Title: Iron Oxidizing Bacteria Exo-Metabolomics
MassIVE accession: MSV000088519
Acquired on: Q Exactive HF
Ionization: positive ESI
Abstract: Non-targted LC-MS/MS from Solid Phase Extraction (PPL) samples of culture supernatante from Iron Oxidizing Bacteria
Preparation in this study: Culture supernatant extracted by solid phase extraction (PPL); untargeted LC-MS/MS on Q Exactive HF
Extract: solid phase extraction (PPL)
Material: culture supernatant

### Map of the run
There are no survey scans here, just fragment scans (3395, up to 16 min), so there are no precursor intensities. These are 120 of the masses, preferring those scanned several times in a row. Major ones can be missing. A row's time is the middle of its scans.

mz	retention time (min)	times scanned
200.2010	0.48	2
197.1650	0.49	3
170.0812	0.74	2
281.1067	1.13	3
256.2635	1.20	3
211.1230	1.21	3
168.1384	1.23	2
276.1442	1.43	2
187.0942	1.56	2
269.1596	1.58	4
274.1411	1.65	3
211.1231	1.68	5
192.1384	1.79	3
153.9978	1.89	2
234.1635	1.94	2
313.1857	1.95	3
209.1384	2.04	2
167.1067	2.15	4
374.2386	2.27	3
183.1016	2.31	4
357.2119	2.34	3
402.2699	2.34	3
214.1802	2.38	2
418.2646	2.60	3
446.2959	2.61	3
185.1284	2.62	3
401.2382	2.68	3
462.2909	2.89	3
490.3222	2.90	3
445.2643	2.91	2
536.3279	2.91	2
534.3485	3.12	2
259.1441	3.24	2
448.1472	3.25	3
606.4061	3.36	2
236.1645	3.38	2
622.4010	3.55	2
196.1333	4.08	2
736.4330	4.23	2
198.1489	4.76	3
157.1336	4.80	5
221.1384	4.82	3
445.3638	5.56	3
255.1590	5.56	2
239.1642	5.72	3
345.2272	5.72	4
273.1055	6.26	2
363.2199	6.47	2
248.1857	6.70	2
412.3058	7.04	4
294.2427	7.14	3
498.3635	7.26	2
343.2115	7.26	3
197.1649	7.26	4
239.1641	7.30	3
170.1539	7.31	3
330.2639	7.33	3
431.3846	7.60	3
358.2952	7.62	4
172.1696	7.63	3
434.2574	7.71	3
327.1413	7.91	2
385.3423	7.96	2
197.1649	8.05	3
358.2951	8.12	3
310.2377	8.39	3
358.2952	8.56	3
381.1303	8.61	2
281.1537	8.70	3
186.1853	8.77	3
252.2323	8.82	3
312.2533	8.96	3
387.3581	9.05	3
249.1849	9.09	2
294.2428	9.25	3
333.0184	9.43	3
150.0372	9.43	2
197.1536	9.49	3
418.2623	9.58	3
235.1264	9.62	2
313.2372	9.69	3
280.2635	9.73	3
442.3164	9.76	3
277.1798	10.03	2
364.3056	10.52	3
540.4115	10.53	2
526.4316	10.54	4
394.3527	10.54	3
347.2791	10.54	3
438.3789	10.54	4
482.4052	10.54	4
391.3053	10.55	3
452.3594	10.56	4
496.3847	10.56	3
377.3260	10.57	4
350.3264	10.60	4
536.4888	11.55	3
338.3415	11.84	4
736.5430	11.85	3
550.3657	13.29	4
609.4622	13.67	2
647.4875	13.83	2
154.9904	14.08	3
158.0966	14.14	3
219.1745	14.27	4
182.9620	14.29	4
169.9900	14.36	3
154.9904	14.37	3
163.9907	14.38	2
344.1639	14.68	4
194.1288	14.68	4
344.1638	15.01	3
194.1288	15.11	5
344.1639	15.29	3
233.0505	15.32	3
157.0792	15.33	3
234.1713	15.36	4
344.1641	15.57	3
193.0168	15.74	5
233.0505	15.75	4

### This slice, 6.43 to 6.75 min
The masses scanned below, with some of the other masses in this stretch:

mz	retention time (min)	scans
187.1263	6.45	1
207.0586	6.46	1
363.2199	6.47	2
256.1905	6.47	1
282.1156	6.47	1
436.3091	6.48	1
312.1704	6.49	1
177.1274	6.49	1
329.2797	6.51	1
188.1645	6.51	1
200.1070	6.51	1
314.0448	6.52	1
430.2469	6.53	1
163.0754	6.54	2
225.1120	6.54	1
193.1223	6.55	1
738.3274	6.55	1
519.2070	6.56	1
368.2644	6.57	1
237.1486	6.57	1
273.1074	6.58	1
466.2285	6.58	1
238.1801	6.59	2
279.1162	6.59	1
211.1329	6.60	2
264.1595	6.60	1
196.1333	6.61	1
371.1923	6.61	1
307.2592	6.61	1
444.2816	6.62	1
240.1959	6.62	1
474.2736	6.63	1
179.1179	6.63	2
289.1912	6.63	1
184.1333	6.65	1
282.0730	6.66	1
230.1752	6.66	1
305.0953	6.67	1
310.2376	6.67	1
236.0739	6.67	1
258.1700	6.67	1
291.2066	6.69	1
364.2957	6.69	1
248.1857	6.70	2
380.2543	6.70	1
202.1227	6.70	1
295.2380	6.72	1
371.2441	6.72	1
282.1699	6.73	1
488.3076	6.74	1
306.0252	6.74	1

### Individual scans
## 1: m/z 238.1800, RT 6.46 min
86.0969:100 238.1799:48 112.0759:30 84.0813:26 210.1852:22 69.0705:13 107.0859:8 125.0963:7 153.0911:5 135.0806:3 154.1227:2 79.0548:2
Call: Composition C14H24NO2+; not identified further. (p = 0.99).
Assigned peaks: m/z 69.0705 C5H9+; m/z 84.0813 C5H10N+; m/z 86.0969 C5H12N+; m/z 107.0859 C8H11+; m/z 112.0759 C6H10NO+; m/z 125.0963 C8H13O+; m/z 153.0911 C9H13O2+; m/z 210.1852 C13H24NO+; m/z 238.1799 precursor

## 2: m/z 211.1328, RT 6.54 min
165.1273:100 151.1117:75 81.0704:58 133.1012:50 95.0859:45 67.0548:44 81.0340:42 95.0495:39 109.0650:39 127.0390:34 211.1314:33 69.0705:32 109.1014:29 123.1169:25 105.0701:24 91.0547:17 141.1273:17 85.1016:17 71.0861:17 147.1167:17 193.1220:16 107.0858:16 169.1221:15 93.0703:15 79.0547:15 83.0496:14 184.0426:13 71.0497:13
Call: Composition C12H19O3+; not identified further. (p = 1.00).
Assigned peaks: m/z 67.0548 C5H7+; m/z 69.0705 C5H9+; m/z 71.0497 C4H7O+; m/z 71.0861 C5H11+; m/z 79.0547 C6H7+; m/z 81.0340 C5H5O+; m/z 81.0704 C6H9+; m/z 83.0496 C5H7O+; m/z 85.1016 C6H13+; m/z 91.0547 C7H7+; m/z 93.0703 C7H9+; m/z 95.0495 C6H7O+; m/z 95.0859 C7H11+; m/z 105.0701 C8H9+; m/z 107.0858 C8H11+; m/z 109.0650 C7H9O+; m/z 109.1014 C8H13+; m/z 123.1169 C9H15+; m/z 127.0390 C6H7O3+; m/z 133.1012 C10H13+; m/z 141.1273 C9H17O+; m/z 147.1167 C11H15+; m/z 151.1117 C10H15O+; m/z 165.1273 C11H17O+; m/z 169.1221 C10H17O2+; m/z 193.1220 C12H17O2+; m/z 211.1314 precursor

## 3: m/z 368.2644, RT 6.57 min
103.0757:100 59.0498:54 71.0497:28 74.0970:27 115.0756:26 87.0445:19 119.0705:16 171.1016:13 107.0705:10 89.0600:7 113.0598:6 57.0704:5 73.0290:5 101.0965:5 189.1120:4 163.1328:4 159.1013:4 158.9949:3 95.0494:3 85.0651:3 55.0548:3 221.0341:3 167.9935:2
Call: Composition C17H38NO7+; not identified further. (p = 0.96).
Assigned peaks: m/z 57.0704 C4H9+; m/z 59.0498 C3H7O+; m/z 71.0497 C4H7O+; m/z 73.0290 C3H5O2+; m/z 87.0445 C4H7O2+; m/z 89.0600 C4H9O2+; m/z 101.0965 C6H13O+; m/z 103.0757 C5H11O2+; m/z 107.0705 C4H11O3+; m/z 113.0598 C6H9O2+; m/z 115.0756 C6H11O2+; m/z 119.0705 C5H11O3+; m/z 171.1016 C9H15O3+; m/z 189.1120 C9H17O4+

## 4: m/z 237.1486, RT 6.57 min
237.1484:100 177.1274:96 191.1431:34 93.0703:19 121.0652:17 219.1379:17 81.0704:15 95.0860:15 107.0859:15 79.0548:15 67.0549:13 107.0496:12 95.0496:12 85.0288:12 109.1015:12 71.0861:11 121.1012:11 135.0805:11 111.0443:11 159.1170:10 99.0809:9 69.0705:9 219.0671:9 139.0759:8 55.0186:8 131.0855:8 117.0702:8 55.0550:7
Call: Level 3: related to the [M+H-H2O]+ ion of Dihydrojasmonic Acid, CCCCCC1C(=O)CCC1CC(=O)O, with +C2H2O (+42.0106 Da). 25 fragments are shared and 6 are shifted. That gives C14H21O3+. The scaffold is a hypothesis.
Assigned peaks: m/z 55.0550 C4H7+; m/z 67.0549 C5H7+; m/z 69.0705 C5H9+; m/z 71.0861 C5H11+; m/z 79.0548 C6H7+; m/z 81.0704 C6H9+; m/z 93.0703 C7H9+; m/z 95.0496 C6H7O+; m/z 95.0860 C7H11+; m/z 99.0809 C6H11O+; m/z 107.0496 C7H7O+; m/z 107.0859 C8H11+; m/z 109.1015 C8H13+; m/z 117.0702 C9H9+; m/z 121.0652 C8H9O+; m/z 121.1012 C9H13+; m/z 131.0855 C10H11+; m/z 135.0805 C9H11O+; m/z 139.0759 C8H11O2+; m/z 159.1170 C12H15+; m/z 177.1274 C12H17O+; m/z 191.1431 C13H19O+; m/z 219.1379 C14H19O2+; m/z 237.1484 precursor

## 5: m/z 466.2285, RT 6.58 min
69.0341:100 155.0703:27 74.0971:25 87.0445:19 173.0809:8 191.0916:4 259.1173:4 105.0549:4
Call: Composition C20H36NO11+; not identified further. (p = 1.00).
Assigned peaks: m/z 69.0341 C4H5O+; m/z 87.0445 C4H7O2+; m/z 155.0703 C8H11O3+; m/z 173.0809 C8H13O4+; m/z 191.0916 C8H15O5+

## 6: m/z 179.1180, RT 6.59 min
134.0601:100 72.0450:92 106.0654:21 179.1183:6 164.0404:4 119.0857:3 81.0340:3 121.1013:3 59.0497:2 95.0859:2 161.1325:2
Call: Composition C10H15N2O+; not identified further. (p = 0.99).
Assigned peaks: m/z 72.0450 C3H6NO+; m/z 106.0654 C7H8N+; m/z 134.0601 C8H8NO+; m/z 179.1183 precursor

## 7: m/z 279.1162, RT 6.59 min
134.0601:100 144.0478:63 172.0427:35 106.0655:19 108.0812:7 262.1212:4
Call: Likely formula C14H18N2O2S ([M+H]+, ion C14H19N2O2S+). (p = 0.91).
Assigned peaks: m/z 106.0655 C7H8N+; m/z 108.0812 C7H10N+; m/z 134.0601 C8H8NO+; m/z 144.0478 C6H10NOS+; m/z 172.0427 C7H10NO2S+

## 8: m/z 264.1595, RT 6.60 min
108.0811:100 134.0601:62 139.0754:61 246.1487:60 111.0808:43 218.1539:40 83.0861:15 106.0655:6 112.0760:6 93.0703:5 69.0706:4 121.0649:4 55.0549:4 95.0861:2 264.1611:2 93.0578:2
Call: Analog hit: 3-[N-(4-methylphenyl)carbamoyl]propanoic acid | Cc1ccc(NC(=O)CCC(=O)O)cc1 | [M+H]+ | delta +56.0626 | +C4H8. 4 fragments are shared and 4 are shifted. Formula C15H21NO3, [M+H]+. Treat the relationship as a lead only.
Assigned peaks: m/z 106.0655 C7H8N+; m/z 108.0811 C7H10N+; m/z 111.0808 C7H11O+; m/z 134.0601 C8H8NO+; m/z 218.1539 C14H20NO+; m/z 246.1487 C15H20NO2+; m/z 264.1611 precursor

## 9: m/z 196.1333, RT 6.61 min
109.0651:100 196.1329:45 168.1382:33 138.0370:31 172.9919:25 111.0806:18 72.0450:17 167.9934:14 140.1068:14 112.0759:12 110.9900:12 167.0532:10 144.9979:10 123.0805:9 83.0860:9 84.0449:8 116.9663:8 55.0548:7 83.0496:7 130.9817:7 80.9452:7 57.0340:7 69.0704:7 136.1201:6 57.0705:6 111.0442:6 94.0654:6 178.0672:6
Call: Composition C11H18NO2+; not identified further. (p = 0.98).
Assigned peaks: m/z 55.0548 C4H7+; m/z 57.0340 C3H5O+; m/z 57.0705 C4H9+; m/z 69.0704 C5H9+; m/z 72.0450 C3H6NO+; m/z 83.0496 C5H7O+; m/z 83.0860 C6H11+; m/z 84.0449 C4H6NO+; m/z 94.0654 C6H8N+; m/z 109.0651 C7H9O+; m/z 111.0442 C6H7O2+; m/z 111.0806 C7H11O+; m/z 112.0759 C6H10NO+; m/z 123.0805 C8H11O+; m/z 140.1068 C8H14NO+; m/z 168.1382 C10H18NO+; m/z 196.1329 precursor

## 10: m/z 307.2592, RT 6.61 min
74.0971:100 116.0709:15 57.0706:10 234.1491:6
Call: Ranked ion formulas (unconfirmed): C15H35N2O4+ 0.71. If C15H35N2O4+: assigned product ions: 116.0709 C5H10NO2+, 74.0971 C4H12N+, 57.0706 C4H9+. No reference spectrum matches.

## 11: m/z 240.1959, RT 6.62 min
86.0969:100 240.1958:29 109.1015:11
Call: Composition C14H26NO2+; not identified further. (p = 0.98).
Candidates for C14H25NO2 [M+H]+, with the chance of each: 0.09 2-(1-piperidin-1-ylcycloheptyl)acetic acid, O=C(O)CC1(N2CCCCC2)CCCCCC1; 0.04 CC(=O)CCCCCCC(=O)N1CCCCC1 (in silico); 0.87 not listed
Assigned peaks: m/z 86.0969 C5H12N+; m/z 109.1015 C8H13+; m/z 240.1958 precursor

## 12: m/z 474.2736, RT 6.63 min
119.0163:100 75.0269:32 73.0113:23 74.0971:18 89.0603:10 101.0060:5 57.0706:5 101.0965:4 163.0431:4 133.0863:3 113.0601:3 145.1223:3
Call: By mass alone: 89.0603 C4H9O2+, 74.0971 C4H12N+. No formula scored well. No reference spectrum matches.

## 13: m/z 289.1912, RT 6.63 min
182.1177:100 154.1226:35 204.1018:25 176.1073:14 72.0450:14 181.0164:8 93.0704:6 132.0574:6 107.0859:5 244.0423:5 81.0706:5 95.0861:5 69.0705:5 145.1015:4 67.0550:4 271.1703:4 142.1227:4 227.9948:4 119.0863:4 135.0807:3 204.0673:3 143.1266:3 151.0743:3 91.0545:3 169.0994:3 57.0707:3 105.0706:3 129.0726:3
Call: Likely formula C17H24N2O2 ([M+H]+, ion C17H25N2O2+). (p = 0.94).
Candidates for C17H24N2O2 [M+H]+, with the chance of each: 0.28 N-methyl-5-oxo-N-phenyl-5-piperidin-1-ylpentanamide, CN(C(=O)CCCC(=O)N1CCCCC1)c1ccccc1; 0.06 N-cyclopentyl-N'-methyl-N'-phenylpentanediamide, CN(C(=O)CCCC(=O)NC1CCCC1)c1ccccc1; 0.66 not listed
Assigned peaks: m/z 67.0550 C5H7+; m/z 69.0705 C5H9+; m/z 72.0450 C3H6NO+; m/z 81.0706 C6H9+; m/z 93.0704 C7H9+; m/z 95.0861 C7H11+; m/z 107.0859 C8H11+; m/z 145.1015 C11H13+; m/z 154.1226 C9H16NO+; m/z 176.1073 C11H14NO+; m/z 182.1177 C10H16NO2+; m/z 204.1018 C12H14NO2+

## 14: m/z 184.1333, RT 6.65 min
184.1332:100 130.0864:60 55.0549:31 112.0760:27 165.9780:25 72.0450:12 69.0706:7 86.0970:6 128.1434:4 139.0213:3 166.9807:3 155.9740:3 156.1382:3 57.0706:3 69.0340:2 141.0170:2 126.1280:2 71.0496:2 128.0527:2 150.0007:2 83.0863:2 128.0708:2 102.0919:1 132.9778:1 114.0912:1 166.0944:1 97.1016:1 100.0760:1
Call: Composition C10H18NO2+; not identified further. (p = 1.00).
Assigned peaks: m/z 55.0549 C4H7+; m/z 57.0706 C4H9+; m/z 69.0706 C5H9+; m/z 72.0450 C3H6NO+; m/z 86.0970 C5H12N+; m/z 112.0760 C6H10NO+; m/z 128.1434 C8H18N+; m/z 130.0864 C6H12NO2+; m/z 156.1382 C9H18NO+; m/z 184.1332 precursor

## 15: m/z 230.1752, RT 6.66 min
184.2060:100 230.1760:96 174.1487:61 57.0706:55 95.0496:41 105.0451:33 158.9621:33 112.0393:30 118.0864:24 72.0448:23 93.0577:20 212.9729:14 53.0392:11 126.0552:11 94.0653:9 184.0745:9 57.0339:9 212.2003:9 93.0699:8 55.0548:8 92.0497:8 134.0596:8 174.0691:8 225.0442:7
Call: Composition C12H24NO3+; not identified further. Another ion of the same compound would help confirm this. (p = 0.97).
Assigned peaks: m/z 53.0392 C4H5+; m/z 55.0548 C4H7+; m/z 57.0339 C3H5O+; m/z 57.0706 C4H9+; m/z 72.0448 C3H6NO+; m/z 92.0497 C6H6N+; m/z 93.0577 C6H7N+•; m/z 93.0699 C7H9+; m/z 94.0653 C6H8N+; m/z 95.0496 C6H7O+; m/z 112.0393 C5H6NO2+; m/z 118.0864 C5H12NO2+; m/z 126.0552 C6H8NO2+; m/z 174.1487 C9H20NO2+; m/z 230.1760 precursor

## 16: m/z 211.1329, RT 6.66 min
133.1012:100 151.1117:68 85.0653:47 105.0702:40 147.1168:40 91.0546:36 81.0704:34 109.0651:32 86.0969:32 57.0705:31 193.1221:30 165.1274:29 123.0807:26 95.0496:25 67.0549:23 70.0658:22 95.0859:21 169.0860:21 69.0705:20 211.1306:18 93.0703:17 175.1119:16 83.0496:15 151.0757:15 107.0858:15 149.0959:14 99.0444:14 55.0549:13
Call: Neutral formula C12H18O3 ([M+H]+); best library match Jasmonic acid, SMILES CCC=CCC1C(=O)CCC1CC(=O)O.
Assigned peaks: m/z 55.0549 C4H7+; m/z 57.0705 C4H9+; m/z 67.0549 C5H7+; m/z 69.0705 C5H9+; m/z 81.0704 C6H9+; m/z 83.0496 C5H7O+; m/z 85.0653 C5H9O+; m/z 91.0546 C7H7+; m/z 93.0703 C7H9+; m/z 95.0496 C6H7O+; m/z 95.0859 C7H11+; m/z 105.0702 C8H9+; m/z 107.0858 C8H11+; m/z 109.0651 C7H9O+; m/z 123.0807 C8H11O+; m/z 133.1012 C10H13+; m/z 147.1168 C11H15+; m/z 149.0959 C10H13O+; m/z 151.0757 C9H11O2+; m/z 151.1117 C10H15O+; m/z 165.1274 C11H17O+; m/z 169.0860 C9H13O3+; m/z 175.1119 C12H15O+; m/z 193.1221 C12H17O2+

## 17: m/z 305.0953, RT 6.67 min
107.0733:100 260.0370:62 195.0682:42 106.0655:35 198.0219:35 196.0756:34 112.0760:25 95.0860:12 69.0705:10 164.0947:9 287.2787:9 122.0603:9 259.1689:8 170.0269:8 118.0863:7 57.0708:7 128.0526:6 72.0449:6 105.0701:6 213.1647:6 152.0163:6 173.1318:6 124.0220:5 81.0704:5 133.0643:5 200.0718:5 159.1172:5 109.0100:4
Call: Likely formula C15H16N2O3S ([M+H]+, ion C15H17N2O3S+). (p = 0.95).
Assigned peaks: m/z 57.0708 C4H9+; m/z 69.0705 C5H9+; m/z 72.0449 C3H6NO+; m/z 81.0704 C6H9+; m/z 95.0860 C7H11+; m/z 105.0701 C8H9+; m/z 106.0655 C7H8N+; m/z 107.0733 C7H9N+•; m/z 109.0100 C6H5S+; m/z 112.0760 C6H10NO+; m/z 118.0863 C5H12NO2+; m/z 122.0603 C7H8NO+; m/z 124.0220 C6H6NS+; m/z 128.0526 C6H10NS+; m/z 133.0643 C9H9O+; m/z 152.0163 C7H6NOS+; m/z 159.1172 C12H15+; m/z 170.0269 C7H8NO2S+; m/z 195.0682 C13H9NO+•; m/z 196.0756 C13H10NO+; m/z 198.0219 C8H8NO3S+; m/z 200.0718 C12H10NO2+

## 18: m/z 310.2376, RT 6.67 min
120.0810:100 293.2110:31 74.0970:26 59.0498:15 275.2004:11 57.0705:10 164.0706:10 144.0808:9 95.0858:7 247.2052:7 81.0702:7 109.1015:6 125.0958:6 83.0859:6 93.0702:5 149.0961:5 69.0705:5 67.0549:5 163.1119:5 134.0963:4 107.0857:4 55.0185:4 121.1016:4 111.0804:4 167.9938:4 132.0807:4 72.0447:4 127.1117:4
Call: Composition C18H32NO3+; not identified further. (p = 1.00).
Assigned peaks: m/z 55.0185 C3H3O+; m/z 57.0705 C4H9+; m/z 59.0498 C3H7O+; m/z 67.0549 C5H7+; m/z 69.0705 C5H9+; m/z 81.0702 C6H9+; m/z 83.0859 C6H11+; m/z 93.0702 C7H9+; m/z 95.0858 C7H11+; m/z 107.0857 C8H11+; m/z 109.1015 C8H13+; m/z 121.1016 C9H13+; m/z 125.0958 C8H13O+; m/z 149.0961 C10H13O+; m/z 163.1119 C11H15O+; m/z 164.0706 C9H10NO2+; m/z 275.2004 C18H27O2+; m/z 293.2110 C18H29O3+

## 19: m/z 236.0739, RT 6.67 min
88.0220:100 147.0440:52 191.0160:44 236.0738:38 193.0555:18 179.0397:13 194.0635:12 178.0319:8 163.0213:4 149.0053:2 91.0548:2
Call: Composition C12H14NO2S+; not identified further. (p = 0.98).
Assigned peaks: m/z 88.0220 C3H6NS+; m/z 147.0440 C9H7O2+; m/z 178.0319 C9H8NOS+; m/z 179.0397 C9H9NOS+•; m/z 191.0160 C10H7O2S+; m/z 193.0555 C10H11NOS+•; m/z 194.0635 C10H12NOS+; m/z 236.0738 precursor

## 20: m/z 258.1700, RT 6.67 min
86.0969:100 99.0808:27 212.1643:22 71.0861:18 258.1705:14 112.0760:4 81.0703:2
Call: Likely formula C13H23NO4 ([M+H]+, ion C13H24NO4+). (p = 0.96).
Candidates for C13H23NO4 [M+H]+, with the chance of each: 0.08 CCCCCC(=O)C(=O)NC(CC(C)C)C(=O)O (in silico); 0.03 CCCCCC(=O)C(=O)NC(C(=O)O)C(C)CC (in silico); 0.89 not listed
Assigned peaks: m/z 71.0861 C5H11+; m/z 86.0969 C5H12N+; m/z 99.0808 C6H11O+; m/z 212.1643 C12H22NO2+; m/z 258.1705 precursor

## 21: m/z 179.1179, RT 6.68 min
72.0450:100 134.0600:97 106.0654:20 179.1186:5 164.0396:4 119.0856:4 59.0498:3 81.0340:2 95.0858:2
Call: Composition C10H15N2O+; not identified further. (p = 0.99).
Assigned peaks: m/z 72.0450 C3H6NO+; m/z 106.0654 C7H8N+; m/z 134.0600 C8H8NO+; m/z 179.1186 precursor

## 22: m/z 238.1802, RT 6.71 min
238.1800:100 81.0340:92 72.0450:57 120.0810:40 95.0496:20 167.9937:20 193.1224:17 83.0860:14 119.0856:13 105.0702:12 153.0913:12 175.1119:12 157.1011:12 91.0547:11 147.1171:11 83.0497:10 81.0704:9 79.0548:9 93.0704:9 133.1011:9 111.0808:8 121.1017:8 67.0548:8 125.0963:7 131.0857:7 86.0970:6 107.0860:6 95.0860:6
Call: Tentative composition C14H24NO2+. (p = 0.84).
Assigned peaks: m/z 67.0548 C5H7+; m/z 72.0450 C3H6NO+; m/z 79.0548 C6H7+; m/z 81.0340 C5H5O+; m/z 81.0704 C6H9+; m/z 83.0497 C5H7O+; m/z 83.0860 C6H11+; m/z 86.0970 C5H12N+; m/z 91.0547 C7H7+; m/z 93.0704 C7H9+; m/z 95.0496 C6H7O+; m/z 95.0860 C7H11+; m/z 105.0702 C8H9+; m/z 107.0860 C8H11+; m/z 111.0808 C7H11O+; m/z 119.0856 C9H11+; m/z 120.0810 C8H10N+; m/z 121.1017 C9H13+; m/z 125.0963 C8H13O+; m/z 133.1011 C10H13+; m/z 147.1171 C11H15+; m/z 153.0913 C9H13O2+; m/z 157.1011 C12H13+; m/z 175.1119 C12H15O+; m/z 193.1224 C12H17O2+; m/z 238.1800 precursor

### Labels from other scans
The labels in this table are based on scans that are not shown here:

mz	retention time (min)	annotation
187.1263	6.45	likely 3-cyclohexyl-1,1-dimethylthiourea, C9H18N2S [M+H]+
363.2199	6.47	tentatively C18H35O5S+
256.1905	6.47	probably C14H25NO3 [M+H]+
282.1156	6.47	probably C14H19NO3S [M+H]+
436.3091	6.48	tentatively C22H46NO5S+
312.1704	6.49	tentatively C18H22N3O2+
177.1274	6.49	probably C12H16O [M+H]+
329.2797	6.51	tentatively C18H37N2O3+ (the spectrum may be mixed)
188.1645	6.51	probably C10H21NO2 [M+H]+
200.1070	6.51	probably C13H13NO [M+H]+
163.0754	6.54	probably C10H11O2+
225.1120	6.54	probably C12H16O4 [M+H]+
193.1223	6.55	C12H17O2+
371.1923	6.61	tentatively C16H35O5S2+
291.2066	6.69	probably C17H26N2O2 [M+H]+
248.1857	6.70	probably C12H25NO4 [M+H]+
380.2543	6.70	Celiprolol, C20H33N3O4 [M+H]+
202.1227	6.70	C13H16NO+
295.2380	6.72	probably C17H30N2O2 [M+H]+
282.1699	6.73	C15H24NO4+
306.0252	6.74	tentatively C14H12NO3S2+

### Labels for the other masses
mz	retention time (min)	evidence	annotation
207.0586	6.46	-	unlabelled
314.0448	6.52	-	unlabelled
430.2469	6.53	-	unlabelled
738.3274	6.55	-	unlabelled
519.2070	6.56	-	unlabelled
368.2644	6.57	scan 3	C17H38NO7+
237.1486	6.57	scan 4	C14H21O3+
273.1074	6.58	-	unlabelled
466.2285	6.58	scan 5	C20H36NO11+
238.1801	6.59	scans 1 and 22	C14H24NO2+
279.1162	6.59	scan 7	probably C14H18N2O2S [M+H]+
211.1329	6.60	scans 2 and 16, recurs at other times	putatively Jasmonic acid, C12H18O3 [M+H]+ (perhaps background, or a peak's tail)
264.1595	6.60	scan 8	probably C15H21NO3 [M+H]+
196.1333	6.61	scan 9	C11H18NO2+
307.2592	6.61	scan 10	unlabelled
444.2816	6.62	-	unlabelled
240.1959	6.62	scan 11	C14H26NO2+
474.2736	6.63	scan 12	unlabelled
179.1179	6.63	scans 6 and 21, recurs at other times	C10H15N2O+ (perhaps background, or a peak's tail)
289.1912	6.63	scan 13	probably C17H24N2O2 [M+H]+
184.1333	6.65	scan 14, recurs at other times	C10H18NO2+ (perhaps background, or a peak's tail)
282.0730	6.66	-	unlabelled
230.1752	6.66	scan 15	probably C12H24NO3+
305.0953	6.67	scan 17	probably C15H16N2O3S [M+H]+
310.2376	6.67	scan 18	C18H32NO3+
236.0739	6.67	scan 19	C12H14NO2S+
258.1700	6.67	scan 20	probably C13H23NO4 [M+H]+
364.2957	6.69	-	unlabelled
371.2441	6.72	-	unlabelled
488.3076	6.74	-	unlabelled